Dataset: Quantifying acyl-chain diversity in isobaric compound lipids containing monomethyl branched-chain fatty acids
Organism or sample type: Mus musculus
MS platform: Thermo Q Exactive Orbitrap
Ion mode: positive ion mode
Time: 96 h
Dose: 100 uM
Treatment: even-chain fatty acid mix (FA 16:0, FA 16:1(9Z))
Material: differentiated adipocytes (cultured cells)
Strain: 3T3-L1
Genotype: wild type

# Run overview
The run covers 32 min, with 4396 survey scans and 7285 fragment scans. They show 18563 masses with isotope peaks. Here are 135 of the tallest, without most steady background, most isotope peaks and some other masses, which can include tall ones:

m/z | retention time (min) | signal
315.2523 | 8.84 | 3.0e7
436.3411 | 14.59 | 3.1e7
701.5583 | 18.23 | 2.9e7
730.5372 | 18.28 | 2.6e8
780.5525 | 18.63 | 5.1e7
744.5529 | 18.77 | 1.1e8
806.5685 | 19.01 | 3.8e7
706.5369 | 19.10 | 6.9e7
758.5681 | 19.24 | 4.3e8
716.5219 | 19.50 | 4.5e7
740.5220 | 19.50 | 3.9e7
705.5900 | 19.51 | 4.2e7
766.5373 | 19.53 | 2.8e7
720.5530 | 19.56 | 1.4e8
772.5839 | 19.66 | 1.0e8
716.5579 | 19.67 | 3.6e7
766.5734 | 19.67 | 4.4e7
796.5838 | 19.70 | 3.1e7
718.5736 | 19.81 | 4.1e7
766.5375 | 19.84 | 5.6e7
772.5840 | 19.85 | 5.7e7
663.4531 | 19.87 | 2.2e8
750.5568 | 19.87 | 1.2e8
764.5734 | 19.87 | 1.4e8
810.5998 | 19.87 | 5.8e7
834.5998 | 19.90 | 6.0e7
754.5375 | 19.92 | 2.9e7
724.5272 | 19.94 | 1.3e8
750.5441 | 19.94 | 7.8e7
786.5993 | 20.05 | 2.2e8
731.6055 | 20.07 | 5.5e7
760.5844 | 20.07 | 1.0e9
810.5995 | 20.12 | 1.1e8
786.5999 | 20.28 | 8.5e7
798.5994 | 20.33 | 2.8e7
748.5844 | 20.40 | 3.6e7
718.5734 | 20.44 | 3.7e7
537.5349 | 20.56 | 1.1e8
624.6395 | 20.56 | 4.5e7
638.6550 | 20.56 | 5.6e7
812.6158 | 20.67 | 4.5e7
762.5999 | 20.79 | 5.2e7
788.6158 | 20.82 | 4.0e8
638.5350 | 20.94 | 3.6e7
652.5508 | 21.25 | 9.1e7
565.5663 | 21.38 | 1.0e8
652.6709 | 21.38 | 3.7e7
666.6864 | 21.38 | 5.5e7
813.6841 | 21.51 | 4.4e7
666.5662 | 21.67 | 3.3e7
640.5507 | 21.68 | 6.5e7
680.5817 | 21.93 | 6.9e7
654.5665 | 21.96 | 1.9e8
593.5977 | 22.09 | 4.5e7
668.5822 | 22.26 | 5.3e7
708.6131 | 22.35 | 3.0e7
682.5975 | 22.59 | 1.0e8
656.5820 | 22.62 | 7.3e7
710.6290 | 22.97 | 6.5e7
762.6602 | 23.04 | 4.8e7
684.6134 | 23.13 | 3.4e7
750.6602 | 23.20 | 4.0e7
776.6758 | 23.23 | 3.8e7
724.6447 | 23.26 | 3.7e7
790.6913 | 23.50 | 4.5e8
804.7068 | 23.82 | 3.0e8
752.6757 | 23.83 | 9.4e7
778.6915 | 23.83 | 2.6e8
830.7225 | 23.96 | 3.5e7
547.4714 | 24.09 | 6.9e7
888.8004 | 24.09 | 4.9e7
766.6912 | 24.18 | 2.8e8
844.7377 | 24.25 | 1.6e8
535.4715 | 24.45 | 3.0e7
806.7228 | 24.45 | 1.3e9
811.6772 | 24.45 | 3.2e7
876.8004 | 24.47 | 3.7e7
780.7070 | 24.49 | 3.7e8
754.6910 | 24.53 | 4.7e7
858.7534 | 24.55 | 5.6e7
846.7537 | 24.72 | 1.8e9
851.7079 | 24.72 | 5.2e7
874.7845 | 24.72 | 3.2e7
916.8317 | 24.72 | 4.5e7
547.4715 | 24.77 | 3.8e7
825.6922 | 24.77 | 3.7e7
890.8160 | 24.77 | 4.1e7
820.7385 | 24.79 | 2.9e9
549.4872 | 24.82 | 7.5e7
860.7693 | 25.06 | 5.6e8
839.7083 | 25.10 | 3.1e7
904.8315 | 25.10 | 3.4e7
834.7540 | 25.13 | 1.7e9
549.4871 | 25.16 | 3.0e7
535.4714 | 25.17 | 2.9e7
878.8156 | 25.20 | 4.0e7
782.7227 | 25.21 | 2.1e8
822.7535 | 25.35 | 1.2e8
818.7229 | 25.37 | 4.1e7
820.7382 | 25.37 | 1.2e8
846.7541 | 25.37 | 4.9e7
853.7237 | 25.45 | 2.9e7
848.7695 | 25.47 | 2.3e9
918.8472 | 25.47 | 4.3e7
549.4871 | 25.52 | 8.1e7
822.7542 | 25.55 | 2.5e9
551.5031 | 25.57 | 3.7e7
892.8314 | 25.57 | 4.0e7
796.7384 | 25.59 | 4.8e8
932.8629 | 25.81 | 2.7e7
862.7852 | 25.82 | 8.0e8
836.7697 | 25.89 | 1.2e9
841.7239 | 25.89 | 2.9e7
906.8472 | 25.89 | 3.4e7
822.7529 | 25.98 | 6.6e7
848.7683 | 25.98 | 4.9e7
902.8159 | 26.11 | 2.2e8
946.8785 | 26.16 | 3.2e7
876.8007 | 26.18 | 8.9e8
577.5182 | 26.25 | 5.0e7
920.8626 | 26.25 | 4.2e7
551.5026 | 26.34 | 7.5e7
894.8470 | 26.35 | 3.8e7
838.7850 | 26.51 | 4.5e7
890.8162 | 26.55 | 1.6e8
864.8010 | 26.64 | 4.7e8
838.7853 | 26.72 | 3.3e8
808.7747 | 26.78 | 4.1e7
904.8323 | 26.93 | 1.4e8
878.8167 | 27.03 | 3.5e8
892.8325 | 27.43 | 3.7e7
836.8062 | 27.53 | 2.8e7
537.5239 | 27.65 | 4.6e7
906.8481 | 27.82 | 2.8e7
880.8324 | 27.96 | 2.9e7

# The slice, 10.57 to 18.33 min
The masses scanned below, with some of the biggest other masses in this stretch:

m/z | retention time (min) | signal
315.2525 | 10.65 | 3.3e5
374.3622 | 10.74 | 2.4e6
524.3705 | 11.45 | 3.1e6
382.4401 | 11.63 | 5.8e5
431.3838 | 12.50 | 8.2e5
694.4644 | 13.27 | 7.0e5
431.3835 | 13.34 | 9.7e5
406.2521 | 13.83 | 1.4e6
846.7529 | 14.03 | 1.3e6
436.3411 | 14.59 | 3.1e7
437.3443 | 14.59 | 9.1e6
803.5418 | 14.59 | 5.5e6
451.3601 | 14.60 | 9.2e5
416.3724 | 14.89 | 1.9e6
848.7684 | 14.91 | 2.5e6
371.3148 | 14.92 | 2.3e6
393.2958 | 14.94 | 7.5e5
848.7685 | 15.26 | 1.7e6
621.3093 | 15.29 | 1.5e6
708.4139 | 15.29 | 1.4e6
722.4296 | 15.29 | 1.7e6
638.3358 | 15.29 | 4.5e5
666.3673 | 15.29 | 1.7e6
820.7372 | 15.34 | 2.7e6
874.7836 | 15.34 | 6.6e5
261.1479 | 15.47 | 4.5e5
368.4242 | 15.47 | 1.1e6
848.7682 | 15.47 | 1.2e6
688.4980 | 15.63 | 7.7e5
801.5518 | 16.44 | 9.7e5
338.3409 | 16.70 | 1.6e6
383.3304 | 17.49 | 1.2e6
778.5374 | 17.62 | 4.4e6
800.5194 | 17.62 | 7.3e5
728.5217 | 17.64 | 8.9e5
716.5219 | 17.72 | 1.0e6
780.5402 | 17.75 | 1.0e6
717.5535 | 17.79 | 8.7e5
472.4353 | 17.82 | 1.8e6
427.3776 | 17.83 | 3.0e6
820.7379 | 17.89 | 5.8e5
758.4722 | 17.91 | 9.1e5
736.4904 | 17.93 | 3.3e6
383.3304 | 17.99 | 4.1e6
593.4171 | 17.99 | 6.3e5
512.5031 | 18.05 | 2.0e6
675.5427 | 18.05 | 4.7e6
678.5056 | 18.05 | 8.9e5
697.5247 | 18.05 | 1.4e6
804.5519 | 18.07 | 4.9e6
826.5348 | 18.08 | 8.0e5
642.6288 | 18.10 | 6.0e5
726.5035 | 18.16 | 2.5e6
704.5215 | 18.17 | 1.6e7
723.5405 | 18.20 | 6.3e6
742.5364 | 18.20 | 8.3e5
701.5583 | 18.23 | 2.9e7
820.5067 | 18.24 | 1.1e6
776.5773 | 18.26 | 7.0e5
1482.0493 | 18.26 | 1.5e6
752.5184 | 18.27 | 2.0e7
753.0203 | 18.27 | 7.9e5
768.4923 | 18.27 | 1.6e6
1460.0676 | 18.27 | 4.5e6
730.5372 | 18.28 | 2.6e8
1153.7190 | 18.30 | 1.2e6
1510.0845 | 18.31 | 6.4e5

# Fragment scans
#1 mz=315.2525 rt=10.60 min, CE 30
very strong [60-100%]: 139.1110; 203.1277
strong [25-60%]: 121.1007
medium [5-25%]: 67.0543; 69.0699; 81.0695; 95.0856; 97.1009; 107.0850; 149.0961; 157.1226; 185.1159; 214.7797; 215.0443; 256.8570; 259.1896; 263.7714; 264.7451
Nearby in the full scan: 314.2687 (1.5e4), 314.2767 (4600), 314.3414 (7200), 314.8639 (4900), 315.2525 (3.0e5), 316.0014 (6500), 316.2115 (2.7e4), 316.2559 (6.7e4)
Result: Neutral formula C18H34O4 ([M+H]+); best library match Dibutyl sebacate, SMILES CCCCOC(=O)CCCCCCCCC(=O)OCCCC.
Peak formulas, by exact mass:
m/z 67.0543 C5H7+
m/z 69.0699 C5H9+
m/z 81.0695 C6H9+
m/z 95.0856 C7H11+
m/z 97.1009 C7H13+
m/z 107.0850 C8H11+
m/z 121.1007 C9H13+
m/z 139.1110 C9H15O+ (C9H20O3 lost)
m/z 149.0961 C10H13O+
m/z 157.1226 C9H17O2+ (C9H18O2 lost)
m/z 185.1159 C10H17O3+ (C8H18O lost)
m/z 203.1277 C10H19O4+ (C8H16 lost)
m/z 259.1896 C14H27O4+ (C4H8 lost)

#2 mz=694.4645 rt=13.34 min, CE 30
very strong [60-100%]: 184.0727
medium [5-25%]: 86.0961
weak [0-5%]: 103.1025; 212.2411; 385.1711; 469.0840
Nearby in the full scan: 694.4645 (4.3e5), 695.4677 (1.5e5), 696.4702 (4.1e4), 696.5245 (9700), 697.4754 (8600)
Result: Ion formula probably C35H69NO10P+.
Ranked candidates for C35H69NO10P [M]+:
0.27 CCCCCCCCCCCC(=O)OC1C(COP(=O)(O)OCC[N+](C)(C)C)OC(OC)C1OC(=O)CCCCCCCCCCC
0.73 something else
Peak formulas, by exact mass:
m/z 86.0961 C5H12N+
m/z 184.0727 C5H15NO4P+

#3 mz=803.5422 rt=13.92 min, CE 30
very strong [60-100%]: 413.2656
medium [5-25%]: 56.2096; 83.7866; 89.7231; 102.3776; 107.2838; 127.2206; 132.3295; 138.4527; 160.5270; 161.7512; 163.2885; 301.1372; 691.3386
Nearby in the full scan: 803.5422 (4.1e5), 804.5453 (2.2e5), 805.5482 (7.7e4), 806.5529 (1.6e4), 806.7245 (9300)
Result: Ion formula C48H76NaO8+; adduct and structure open. Class: Steroids and steroid derivatives.
Peak formulas, by exact mass:
m/z 413.2656 C24H38NaO4+

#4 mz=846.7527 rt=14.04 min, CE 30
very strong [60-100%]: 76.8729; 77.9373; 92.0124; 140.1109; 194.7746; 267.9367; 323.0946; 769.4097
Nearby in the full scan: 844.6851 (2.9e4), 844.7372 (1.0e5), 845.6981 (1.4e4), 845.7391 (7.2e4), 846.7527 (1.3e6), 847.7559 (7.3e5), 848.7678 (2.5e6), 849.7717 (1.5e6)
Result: Ion formula probably C53H100NO6+. This scan alone may not settle the call. Some main peaks are unassigned, so the spectrum may be mixed.

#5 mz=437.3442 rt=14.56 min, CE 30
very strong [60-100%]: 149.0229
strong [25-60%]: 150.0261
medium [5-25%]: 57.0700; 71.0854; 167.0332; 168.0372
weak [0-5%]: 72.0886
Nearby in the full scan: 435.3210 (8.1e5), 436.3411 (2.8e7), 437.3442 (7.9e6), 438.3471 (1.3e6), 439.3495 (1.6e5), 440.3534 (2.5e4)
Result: Ion C26H46NO4+, likely [M+NH4]+ of C26H42O4; structure open. Class: Benzene and substituted derivatives. What was isolated is the M+1 isotope of that ion.

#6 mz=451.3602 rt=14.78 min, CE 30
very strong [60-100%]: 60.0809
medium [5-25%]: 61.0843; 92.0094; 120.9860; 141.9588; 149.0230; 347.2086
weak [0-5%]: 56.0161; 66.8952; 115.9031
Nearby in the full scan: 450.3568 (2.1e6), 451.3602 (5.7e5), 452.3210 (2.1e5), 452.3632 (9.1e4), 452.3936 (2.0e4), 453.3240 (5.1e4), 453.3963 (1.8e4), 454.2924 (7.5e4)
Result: Ion formula C27H48NO4+; adduct and structure open. What was isolated is the M+1 isotope of that ion.

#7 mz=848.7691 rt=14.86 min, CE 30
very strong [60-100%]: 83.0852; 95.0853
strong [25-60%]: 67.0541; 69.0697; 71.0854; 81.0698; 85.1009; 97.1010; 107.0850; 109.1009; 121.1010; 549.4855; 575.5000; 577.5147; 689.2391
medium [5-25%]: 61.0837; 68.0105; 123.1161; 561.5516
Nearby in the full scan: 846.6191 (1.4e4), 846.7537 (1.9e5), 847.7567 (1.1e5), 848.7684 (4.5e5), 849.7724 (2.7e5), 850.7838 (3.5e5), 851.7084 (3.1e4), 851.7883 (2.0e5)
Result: triacylglycerol; TG 50:2; C53H98O6; [M+NH4]+.
Peak formulas, by exact mass:
m/z 67.0541 C5H7+
m/z 69.0697 C5H9+
m/z 71.0854 C5H11+
m/z 81.0698 C6H9+
m/z 83.0852 C6H11+
m/z 85.1009 C6H13+
m/z 95.0853 C7H11+
m/z 97.1010 C7H13+
m/z 107.0850 C8H11+
m/z 109.1009 C8H13+
m/z 121.1010 C9H13+
m/z 123.1161 C9H15+
m/z 549.4855 C35H65O4+
m/z 575.5000 C37H67O4+

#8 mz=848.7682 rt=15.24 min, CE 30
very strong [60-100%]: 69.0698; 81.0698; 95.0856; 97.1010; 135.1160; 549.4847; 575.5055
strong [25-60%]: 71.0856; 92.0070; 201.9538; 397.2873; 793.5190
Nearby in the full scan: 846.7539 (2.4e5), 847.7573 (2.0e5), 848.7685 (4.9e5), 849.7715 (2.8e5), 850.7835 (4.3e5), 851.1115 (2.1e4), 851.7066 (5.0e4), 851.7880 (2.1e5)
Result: Ion C53H102NO6+, likely [M+NH4]+ of C53H98O6; structure open. Class: Glycerolipids.
Peak formulas, by exact mass:
m/z 69.0698 C5H9+
m/z 71.0856 C5H11+
m/z 81.0698 C6H9+
m/z 95.0856 C7H11+
m/z 97.1010 C7H13+
m/z 135.1160 C10H15+
m/z 549.4847 C35H65O4+

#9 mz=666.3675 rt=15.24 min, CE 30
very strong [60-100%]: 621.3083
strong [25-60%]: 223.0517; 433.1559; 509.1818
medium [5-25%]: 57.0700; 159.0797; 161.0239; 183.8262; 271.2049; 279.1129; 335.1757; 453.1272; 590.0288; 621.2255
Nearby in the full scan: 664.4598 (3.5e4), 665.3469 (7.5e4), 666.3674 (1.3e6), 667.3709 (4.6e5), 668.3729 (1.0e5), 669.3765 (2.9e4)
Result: Neutral losses: C2H7N to 621.3083. By mass alone: 57.0700 C4H9+.

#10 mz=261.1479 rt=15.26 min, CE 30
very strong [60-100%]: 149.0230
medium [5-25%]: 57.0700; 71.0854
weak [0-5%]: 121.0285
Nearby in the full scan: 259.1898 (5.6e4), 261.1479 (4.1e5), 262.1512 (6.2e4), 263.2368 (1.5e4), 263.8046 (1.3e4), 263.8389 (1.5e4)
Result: Ion formula C16H21O3+; adduct and structure open. Class: Benzene and substituted derivatives.
Peak formulas, by exact mass:
m/z 57.0700 C4H9+
m/z 71.0854 C5H11+ (C11H10O3 lost)
m/z 149.0230 C8H5O3+ (C8H16 lost)

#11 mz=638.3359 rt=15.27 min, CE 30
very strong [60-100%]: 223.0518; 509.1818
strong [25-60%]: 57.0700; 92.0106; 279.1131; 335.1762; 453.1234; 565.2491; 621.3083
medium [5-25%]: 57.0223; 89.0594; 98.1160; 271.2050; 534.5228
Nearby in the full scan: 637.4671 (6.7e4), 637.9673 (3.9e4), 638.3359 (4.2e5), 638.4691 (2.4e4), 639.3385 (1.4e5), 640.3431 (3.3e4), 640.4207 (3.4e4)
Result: Ion formula probably C33H54NO7P2+.
Ranked candidates for C33H50O7P2 [M+NH4]+:
0.16 CC(C)(C)c1ccc(OP2OCC3(CO2)COP(=O)(Oc2ccc(C(C)(C)C)cc2C(C)(C)C)OC3)c(C(C)(C)C)c1
0.03 CC(C)(C)c1ccc(OP2(=O)CC3(CO2)COP(=O)(Oc2ccc(C(C)(C)C)cc2C(C)(C)C)OC3)c(C(C)(C)C)c1 (in silico)
0.81 something else
Peak formulas, by exact mass:
m/z 57.0700 C4H9+
m/z 223.0518 C11H12O3P+
m/z 271.2050 C19H27O+
m/z 279.1131 C15H20O3P+
m/z 335.1762 C19H28O3P+
m/z 621.3083 C33H51O7P2+ (NH3 lost)

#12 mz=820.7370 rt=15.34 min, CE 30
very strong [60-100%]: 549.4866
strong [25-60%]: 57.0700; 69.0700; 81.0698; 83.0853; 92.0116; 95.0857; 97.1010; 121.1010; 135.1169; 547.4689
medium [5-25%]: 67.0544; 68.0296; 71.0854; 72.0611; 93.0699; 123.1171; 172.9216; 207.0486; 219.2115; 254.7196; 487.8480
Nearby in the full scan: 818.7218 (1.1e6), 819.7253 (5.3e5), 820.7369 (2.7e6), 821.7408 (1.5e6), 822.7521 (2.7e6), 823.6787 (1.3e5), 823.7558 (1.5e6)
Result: Lipid: TG 48:2 (C51H94O6, [M+NH4]+).
Peak formulas, by exact mass:
m/z 57.0700 C4H9+
m/z 67.0544 C5H7+
m/z 69.0700 C5H9+
m/z 71.0854 C5H11+
m/z 81.0698 C6H9+
m/z 83.0853 C6H11+
m/z 93.0699 C7H9+
m/z 95.0857 C7H11+
m/z 97.1010 C7H13+
m/z 121.1010 C9H13+
m/z 123.1171 C9H15+
m/z 135.1169 C10H15+
m/z 547.4689 C35H63O4+
m/z 549.4866 C35H65O4+

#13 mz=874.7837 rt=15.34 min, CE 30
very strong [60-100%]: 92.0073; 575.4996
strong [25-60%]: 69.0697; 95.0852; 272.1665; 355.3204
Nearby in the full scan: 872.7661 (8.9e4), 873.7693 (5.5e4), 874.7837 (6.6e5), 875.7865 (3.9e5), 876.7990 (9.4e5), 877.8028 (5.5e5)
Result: Ion formula probably C55H104NO6+.

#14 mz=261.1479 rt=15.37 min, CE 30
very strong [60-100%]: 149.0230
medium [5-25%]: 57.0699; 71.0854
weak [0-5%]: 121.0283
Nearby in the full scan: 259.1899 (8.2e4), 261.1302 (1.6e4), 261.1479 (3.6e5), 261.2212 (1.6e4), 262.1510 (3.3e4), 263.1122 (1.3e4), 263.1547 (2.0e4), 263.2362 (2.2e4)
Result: Ion formula C16H21O3+; adduct and structure open. Class: Benzene and substituted derivatives.
Peak formulas, by exact mass:
m/z 57.0699 C4H9+
m/z 71.0854 C5H11+ (C11H10O3 lost)
m/z 149.0230 C8H5O3+ (C8H16 lost)

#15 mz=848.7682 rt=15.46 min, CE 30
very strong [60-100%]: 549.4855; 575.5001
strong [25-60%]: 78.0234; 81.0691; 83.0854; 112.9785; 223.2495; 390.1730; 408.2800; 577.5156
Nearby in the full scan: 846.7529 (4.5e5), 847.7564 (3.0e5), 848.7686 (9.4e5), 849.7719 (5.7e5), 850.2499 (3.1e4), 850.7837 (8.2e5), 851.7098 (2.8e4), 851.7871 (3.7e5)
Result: [M+NH4]+ of TG 50:2, C53H98O6 (rule-based lipid annotation).
Peak formulas, by exact mass:
m/z 81.0691 C6H9+
m/z 83.0854 C6H11+
m/z 549.4855 C35H65O4+
m/z 575.5001 C37H67O4+
m/z 577.5156 C37H69O4+

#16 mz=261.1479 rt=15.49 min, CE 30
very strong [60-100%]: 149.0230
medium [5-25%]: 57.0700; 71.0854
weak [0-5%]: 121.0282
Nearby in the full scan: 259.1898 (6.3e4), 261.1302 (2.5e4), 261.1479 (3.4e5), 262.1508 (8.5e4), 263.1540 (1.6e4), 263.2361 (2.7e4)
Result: Ion formula C16H21O3+; adduct and structure open. Class: Benzene and substituted derivatives.
Peak formulas, by exact mass:
m/z 57.0700 C4H9+
m/z 71.0854 C5H11+ (C11H10O3 lost)
m/z 149.0230 C8H5O3+ (C8H16 lost)

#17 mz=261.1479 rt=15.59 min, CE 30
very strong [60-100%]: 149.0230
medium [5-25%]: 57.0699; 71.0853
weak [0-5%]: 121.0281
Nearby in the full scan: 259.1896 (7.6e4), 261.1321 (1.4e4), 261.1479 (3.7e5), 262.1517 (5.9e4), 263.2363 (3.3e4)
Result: Ion formula C16H21O3+; adduct and structure open. Class: Benzene and substituted derivatives.
Peak formulas, by exact mass:
m/z 57.0699 C4H9+
m/z 71.0853 C5H11+ (C11H10O3 lost)
m/z 149.0230 C8H5O3+ (C8H16 lost)

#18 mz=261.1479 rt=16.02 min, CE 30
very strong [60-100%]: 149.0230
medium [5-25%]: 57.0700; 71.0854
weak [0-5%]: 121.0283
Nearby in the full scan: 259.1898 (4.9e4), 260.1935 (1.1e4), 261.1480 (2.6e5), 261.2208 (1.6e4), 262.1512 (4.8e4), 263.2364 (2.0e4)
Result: Ion formula C16H21O3+; adduct and structure open.
Peak formulas, by exact mass:
m/z 57.0700 C4H9+
m/z 71.0854 C5H11+ (C11H10O3 lost)
m/z 149.0230 C8H5O3+ (C8H16 lost)

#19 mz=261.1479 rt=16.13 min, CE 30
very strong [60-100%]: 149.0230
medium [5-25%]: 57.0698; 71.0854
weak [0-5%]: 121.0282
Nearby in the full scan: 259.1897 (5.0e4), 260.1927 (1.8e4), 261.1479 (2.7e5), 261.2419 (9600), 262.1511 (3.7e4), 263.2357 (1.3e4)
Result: Ion formula C16H21O3+; adduct and structure open. Class: Benzene and substituted derivatives.
Peak formulas, by exact mass:
m/z 57.0698 C4H9+
m/z 71.0854 C5H11+ (C11H10O3 lost)
m/z 149.0230 C8H5O3+ (C8H16 lost)

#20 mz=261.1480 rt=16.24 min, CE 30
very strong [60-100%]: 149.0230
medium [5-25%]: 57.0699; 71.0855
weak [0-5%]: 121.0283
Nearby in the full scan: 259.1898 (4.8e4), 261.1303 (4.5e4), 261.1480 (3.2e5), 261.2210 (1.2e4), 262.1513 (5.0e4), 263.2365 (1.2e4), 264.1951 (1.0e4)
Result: Ion formula C16H21O3+; adduct and structure open. Class: Benzene and substituted derivatives.
Peak formulas, by exact mass:
m/z 57.0699 C4H9+
m/z 71.0855 C5H11+ (C11H10O3 lost)
m/z 149.0230 C8H5O3+ (C8H16 lost)

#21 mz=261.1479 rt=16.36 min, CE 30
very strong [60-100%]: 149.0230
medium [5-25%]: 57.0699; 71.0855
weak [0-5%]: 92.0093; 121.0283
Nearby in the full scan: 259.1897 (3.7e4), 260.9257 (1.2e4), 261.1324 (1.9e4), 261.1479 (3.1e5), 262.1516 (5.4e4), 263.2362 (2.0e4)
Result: Ion formula C16H21O3+; adduct and structure open. Class: Benzene and substituted derivatives.
Peak formulas, by exact mass:
m/z 57.0699 C4H9+
m/z 71.0855 C5H11+ (C11H10O3 lost)
m/z 149.0230 C8H5O3+ (C8H16 lost)

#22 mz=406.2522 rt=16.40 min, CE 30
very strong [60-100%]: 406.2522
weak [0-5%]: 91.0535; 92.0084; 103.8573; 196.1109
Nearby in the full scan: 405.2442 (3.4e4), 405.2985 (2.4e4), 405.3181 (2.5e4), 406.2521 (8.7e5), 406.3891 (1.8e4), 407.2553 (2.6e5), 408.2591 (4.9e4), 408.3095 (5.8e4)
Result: Best structure, with high confidence: diAMS, CC(C)(c1ccccc1)c1ccc(Nc2ccc(C(C)(C)c3ccccc3)cc2)cc1 (C30H31N, [M+H]+).
Ranked candidates for C30H31N [M+H]+:
0.90 diAMS, CC(C)(c1ccccc1)c1ccc(Nc2ccc(C(C)(C)c3ccccc3)cc2)cc1
0.10 something else
Peak formulas, by exact mass:
m/z 91.0535 C7H7+
m/z 196.1109 C14H14N+
m/z 406.2522 C30H32N+ (precursor)

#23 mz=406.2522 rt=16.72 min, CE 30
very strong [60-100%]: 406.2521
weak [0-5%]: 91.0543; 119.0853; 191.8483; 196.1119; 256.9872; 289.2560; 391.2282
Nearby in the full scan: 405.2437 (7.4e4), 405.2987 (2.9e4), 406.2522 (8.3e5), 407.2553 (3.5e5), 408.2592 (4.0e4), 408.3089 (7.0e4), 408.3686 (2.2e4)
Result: Likely diAMS, CC(C)(c1ccccc1)c1ccc(Nc2ccc(C(C)(C)c3ccccc3)cc2)cc1 (C30H31N, [M+H]+). Class: Benzene and substituted derivatives.
Ranked candidates for C30H31N [M+H]+:
0.81 diAMS, CC(C)(c1ccccc1)c1ccc(Nc2ccc(C(C)(C)c3ccccc3)cc2)cc1
0.19 something else
Peak formulas, by exact mass:
m/z 91.0543 C7H7+
m/z 119.0853 C9H11+
m/z 196.1119 C14H14N+
m/z 391.2282 C29H29N+•
m/z 406.2521 C30H32N+ (precursor)

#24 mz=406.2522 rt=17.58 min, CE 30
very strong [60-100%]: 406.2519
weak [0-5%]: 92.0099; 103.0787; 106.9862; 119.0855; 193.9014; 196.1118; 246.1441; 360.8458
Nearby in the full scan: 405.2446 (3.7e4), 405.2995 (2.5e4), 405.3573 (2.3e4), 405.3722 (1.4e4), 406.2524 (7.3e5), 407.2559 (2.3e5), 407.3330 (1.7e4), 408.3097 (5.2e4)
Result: Likely diAMS, CC(C)(c1ccccc1)c1ccc(Nc2ccc(C(C)(C)c3ccccc3)cc2)cc1 (C30H31N, [M+H]+).

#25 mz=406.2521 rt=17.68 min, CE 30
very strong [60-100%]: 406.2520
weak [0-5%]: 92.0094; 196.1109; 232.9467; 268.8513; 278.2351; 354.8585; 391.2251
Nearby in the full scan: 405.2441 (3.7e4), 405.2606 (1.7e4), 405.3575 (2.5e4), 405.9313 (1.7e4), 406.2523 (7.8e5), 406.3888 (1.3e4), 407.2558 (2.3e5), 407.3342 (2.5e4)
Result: [M+H]+ of C30H31N; best candidate, uncertain: diAMS, CC(C)(c1ccccc1)c1ccc(Nc2ccc(C(C)(C)c3ccccc3)cc2)cc1.

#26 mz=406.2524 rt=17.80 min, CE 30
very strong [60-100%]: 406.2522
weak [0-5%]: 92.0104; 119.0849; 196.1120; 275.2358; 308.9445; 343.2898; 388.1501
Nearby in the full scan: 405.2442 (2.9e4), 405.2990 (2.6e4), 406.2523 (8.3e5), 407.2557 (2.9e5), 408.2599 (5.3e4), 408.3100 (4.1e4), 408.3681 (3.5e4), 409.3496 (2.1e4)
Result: Ion formula C30H32N+; adduct and structure open. This scan alone may not settle the call.

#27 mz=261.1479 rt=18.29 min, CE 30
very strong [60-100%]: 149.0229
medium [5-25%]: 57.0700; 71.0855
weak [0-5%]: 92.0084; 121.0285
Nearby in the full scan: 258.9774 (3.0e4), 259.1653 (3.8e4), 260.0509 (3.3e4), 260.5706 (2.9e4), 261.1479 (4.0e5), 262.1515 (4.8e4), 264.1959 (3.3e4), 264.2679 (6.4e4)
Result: Ion formula C16H21O3+; adduct and structure open.
Peak formulas, by exact mass:
m/z 57.0700 C4H9+
m/z 71.0855 C5H11+ (C11H10O3 lost)
m/z 149.0229 C8H5O3+ (C8H16 lost)

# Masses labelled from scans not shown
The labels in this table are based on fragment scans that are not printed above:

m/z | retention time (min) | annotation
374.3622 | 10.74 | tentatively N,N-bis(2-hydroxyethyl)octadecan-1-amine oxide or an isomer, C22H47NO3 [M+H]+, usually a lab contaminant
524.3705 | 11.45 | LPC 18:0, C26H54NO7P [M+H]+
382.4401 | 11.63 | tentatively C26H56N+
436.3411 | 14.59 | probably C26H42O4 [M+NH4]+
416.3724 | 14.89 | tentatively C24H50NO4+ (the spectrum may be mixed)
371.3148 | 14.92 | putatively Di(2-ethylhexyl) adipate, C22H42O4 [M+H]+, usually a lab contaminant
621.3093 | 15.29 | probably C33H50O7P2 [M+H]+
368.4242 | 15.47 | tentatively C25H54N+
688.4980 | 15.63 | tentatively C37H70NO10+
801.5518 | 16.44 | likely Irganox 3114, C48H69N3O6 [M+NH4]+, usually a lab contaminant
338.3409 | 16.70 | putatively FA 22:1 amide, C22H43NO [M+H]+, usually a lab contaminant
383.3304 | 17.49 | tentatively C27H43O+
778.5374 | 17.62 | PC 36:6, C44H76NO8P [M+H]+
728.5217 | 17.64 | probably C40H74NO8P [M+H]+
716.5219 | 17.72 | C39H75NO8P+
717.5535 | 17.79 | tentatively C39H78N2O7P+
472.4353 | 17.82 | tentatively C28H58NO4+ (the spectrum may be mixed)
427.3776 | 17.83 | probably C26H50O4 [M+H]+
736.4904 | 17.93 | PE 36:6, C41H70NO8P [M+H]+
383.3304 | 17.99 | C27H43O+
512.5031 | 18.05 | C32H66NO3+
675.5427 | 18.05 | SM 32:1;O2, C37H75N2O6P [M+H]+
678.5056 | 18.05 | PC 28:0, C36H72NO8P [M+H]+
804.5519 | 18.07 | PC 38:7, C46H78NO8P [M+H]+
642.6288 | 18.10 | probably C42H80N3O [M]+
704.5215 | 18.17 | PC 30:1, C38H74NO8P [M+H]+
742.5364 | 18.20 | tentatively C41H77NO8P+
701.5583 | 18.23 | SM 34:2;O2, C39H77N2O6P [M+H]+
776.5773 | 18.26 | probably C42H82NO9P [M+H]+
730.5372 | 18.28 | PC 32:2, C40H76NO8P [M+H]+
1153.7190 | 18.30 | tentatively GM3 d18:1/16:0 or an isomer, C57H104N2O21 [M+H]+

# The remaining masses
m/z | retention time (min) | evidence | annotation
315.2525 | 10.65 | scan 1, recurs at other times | putatively Dibutyl sebacate, C18H34O4 [M+H]+, usually a lab contaminant (perhaps background, or a peak's tail)
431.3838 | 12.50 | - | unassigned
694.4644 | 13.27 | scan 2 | tentatively C35H69NO10P+
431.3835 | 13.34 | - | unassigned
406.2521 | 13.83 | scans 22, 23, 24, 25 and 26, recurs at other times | diAMS, C30H31N [M+H]+, usually a lab contaminant (perhaps background, or a peak's tail)
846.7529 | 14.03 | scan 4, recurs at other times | tentatively C53H100NO6+ (the spectrum may be mixed) (perhaps background, or a peak's tail)
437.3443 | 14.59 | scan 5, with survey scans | probably an isotope peak of 436.3411
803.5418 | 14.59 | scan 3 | C48H76NaO8+
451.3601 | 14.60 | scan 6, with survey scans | probably an isotope peak of 450.3567
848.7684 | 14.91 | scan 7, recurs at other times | TG 50:2, C53H98O6 [M+NH4]+ (perhaps background, or a peak's tail)
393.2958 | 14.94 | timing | probably [M+Na]+ of the molecule that gives 371.3148 (putatively Di(2-ethylhexyl) adipate), usually a lab contaminant
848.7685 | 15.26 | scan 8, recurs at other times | probably C53H98O6 [M+NH4]+ (perhaps background, or a peak's tail)
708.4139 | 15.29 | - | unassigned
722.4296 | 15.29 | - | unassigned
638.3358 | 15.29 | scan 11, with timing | probably [M+NH4]+ of the molecule that gives 621.3093 (C33H50O7P2)
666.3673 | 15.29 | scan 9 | unassigned
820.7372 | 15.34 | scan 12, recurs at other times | TG 48:2, C51H94O6 [M+NH4]+ (perhaps background, or a peak's tail)
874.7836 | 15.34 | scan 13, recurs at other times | tentatively C55H104NO6+ (perhaps background, or a peak's tail)
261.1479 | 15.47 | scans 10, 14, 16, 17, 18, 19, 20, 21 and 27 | C16H21O3+
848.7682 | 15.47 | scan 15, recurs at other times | TG 50:2, C53H98O6 [M+NH4]+ (perhaps background, or a peak's tail)
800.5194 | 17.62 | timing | probably [M+Na]+ of the molecule that gives 778.5374 (PC 36:6)
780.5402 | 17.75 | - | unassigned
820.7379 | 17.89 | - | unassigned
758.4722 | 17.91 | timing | probably [M+Na]+ of the molecule that gives 736.4904 (PE 36:6)
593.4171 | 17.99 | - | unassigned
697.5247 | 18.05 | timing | probably [M+Na]+ of the molecule that gives 675.5427 (SM 32:1;O2)
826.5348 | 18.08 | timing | probably [M+Na]+ of the molecule that gives 804.5519 (PC 38:7)
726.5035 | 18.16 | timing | probably [M+Na]+ of the molecule that gives 704.5215 (PC 30:1)
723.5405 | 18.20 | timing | probably [M+Na]+ of the molecule that gives 701.5583 (SM 34:2;O2)
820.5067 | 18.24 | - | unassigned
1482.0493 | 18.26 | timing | probably [2M+Na]+ of the molecule that gives 730.5372 (PC 32:2)
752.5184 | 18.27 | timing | probably [M+Na]+ of the molecule that gives 730.5372 (PC 32:2)
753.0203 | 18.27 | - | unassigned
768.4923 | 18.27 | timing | probably [M+K]+ of the molecule that gives 730.5372 (PC 32:2)
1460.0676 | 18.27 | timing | probably [2M+H]+ of the molecule that gives 730.5372 (PC 32:2)
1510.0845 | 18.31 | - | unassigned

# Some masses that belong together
- At 14.92 min, 2 masses probably come from one molecule, putatively Di(2-ethylhexyl) adipate (C22H42O4), usually a lab contaminant: 371.3148 [M+H]+ and 393.2958 [M+Na]+.
- At 15.29 min, 2 masses probably come from one molecule, C33H50O7P2: 621.3093 [M+H]+ and 638.3358 [M+NH4]+.
- At 17.62 min, 2 masses probably come from one molecule, PC 36:6 (C44H76NO8P): 778.5374 [M+H]+ and 800.5194 [M+Na]+.
- At 17.93 min, 2 masses probably come from one molecule, PE 36:6 (C41H70NO8P): 736.4904 [M+H]+ and 758.4722 [M+Na]+.
- At 18.05 min, 2 masses probably come from one molecule, SM 32:1;O2 (C37H75N2O6P): 675.5427 [M+H]+ and 697.5247 [M+Na]+.
- At 18.07 min, 2 masses probably come from one molecule, PC 38:7 (C46H78NO8P): 804.5519 [M+H]+ and 826.5348 [M+Na]+.
- At 18.17 min, 2 masses probably come from one molecule, PC 30:1 (C38H74NO8P): 704.5215 [M+H]+ and 726.5035 [M+Na]+.
- At 18.23 min, 2 masses probably come from one molecule, SM 34:2;O2 (C39H77N2O6P): 701.5583 [M+H]+ and 723.5405 [M+Na]+.
- At 18.28 min, 5 masses probably come from one molecule, PC 32:2 (C40H76NO8P): 730.5372 [M+H]+, 752.5184 [M+Na]+, 768.4923 [M+K]+, 1460.0676 [2M+H]+ and 1482.0493 [2M+Na]+.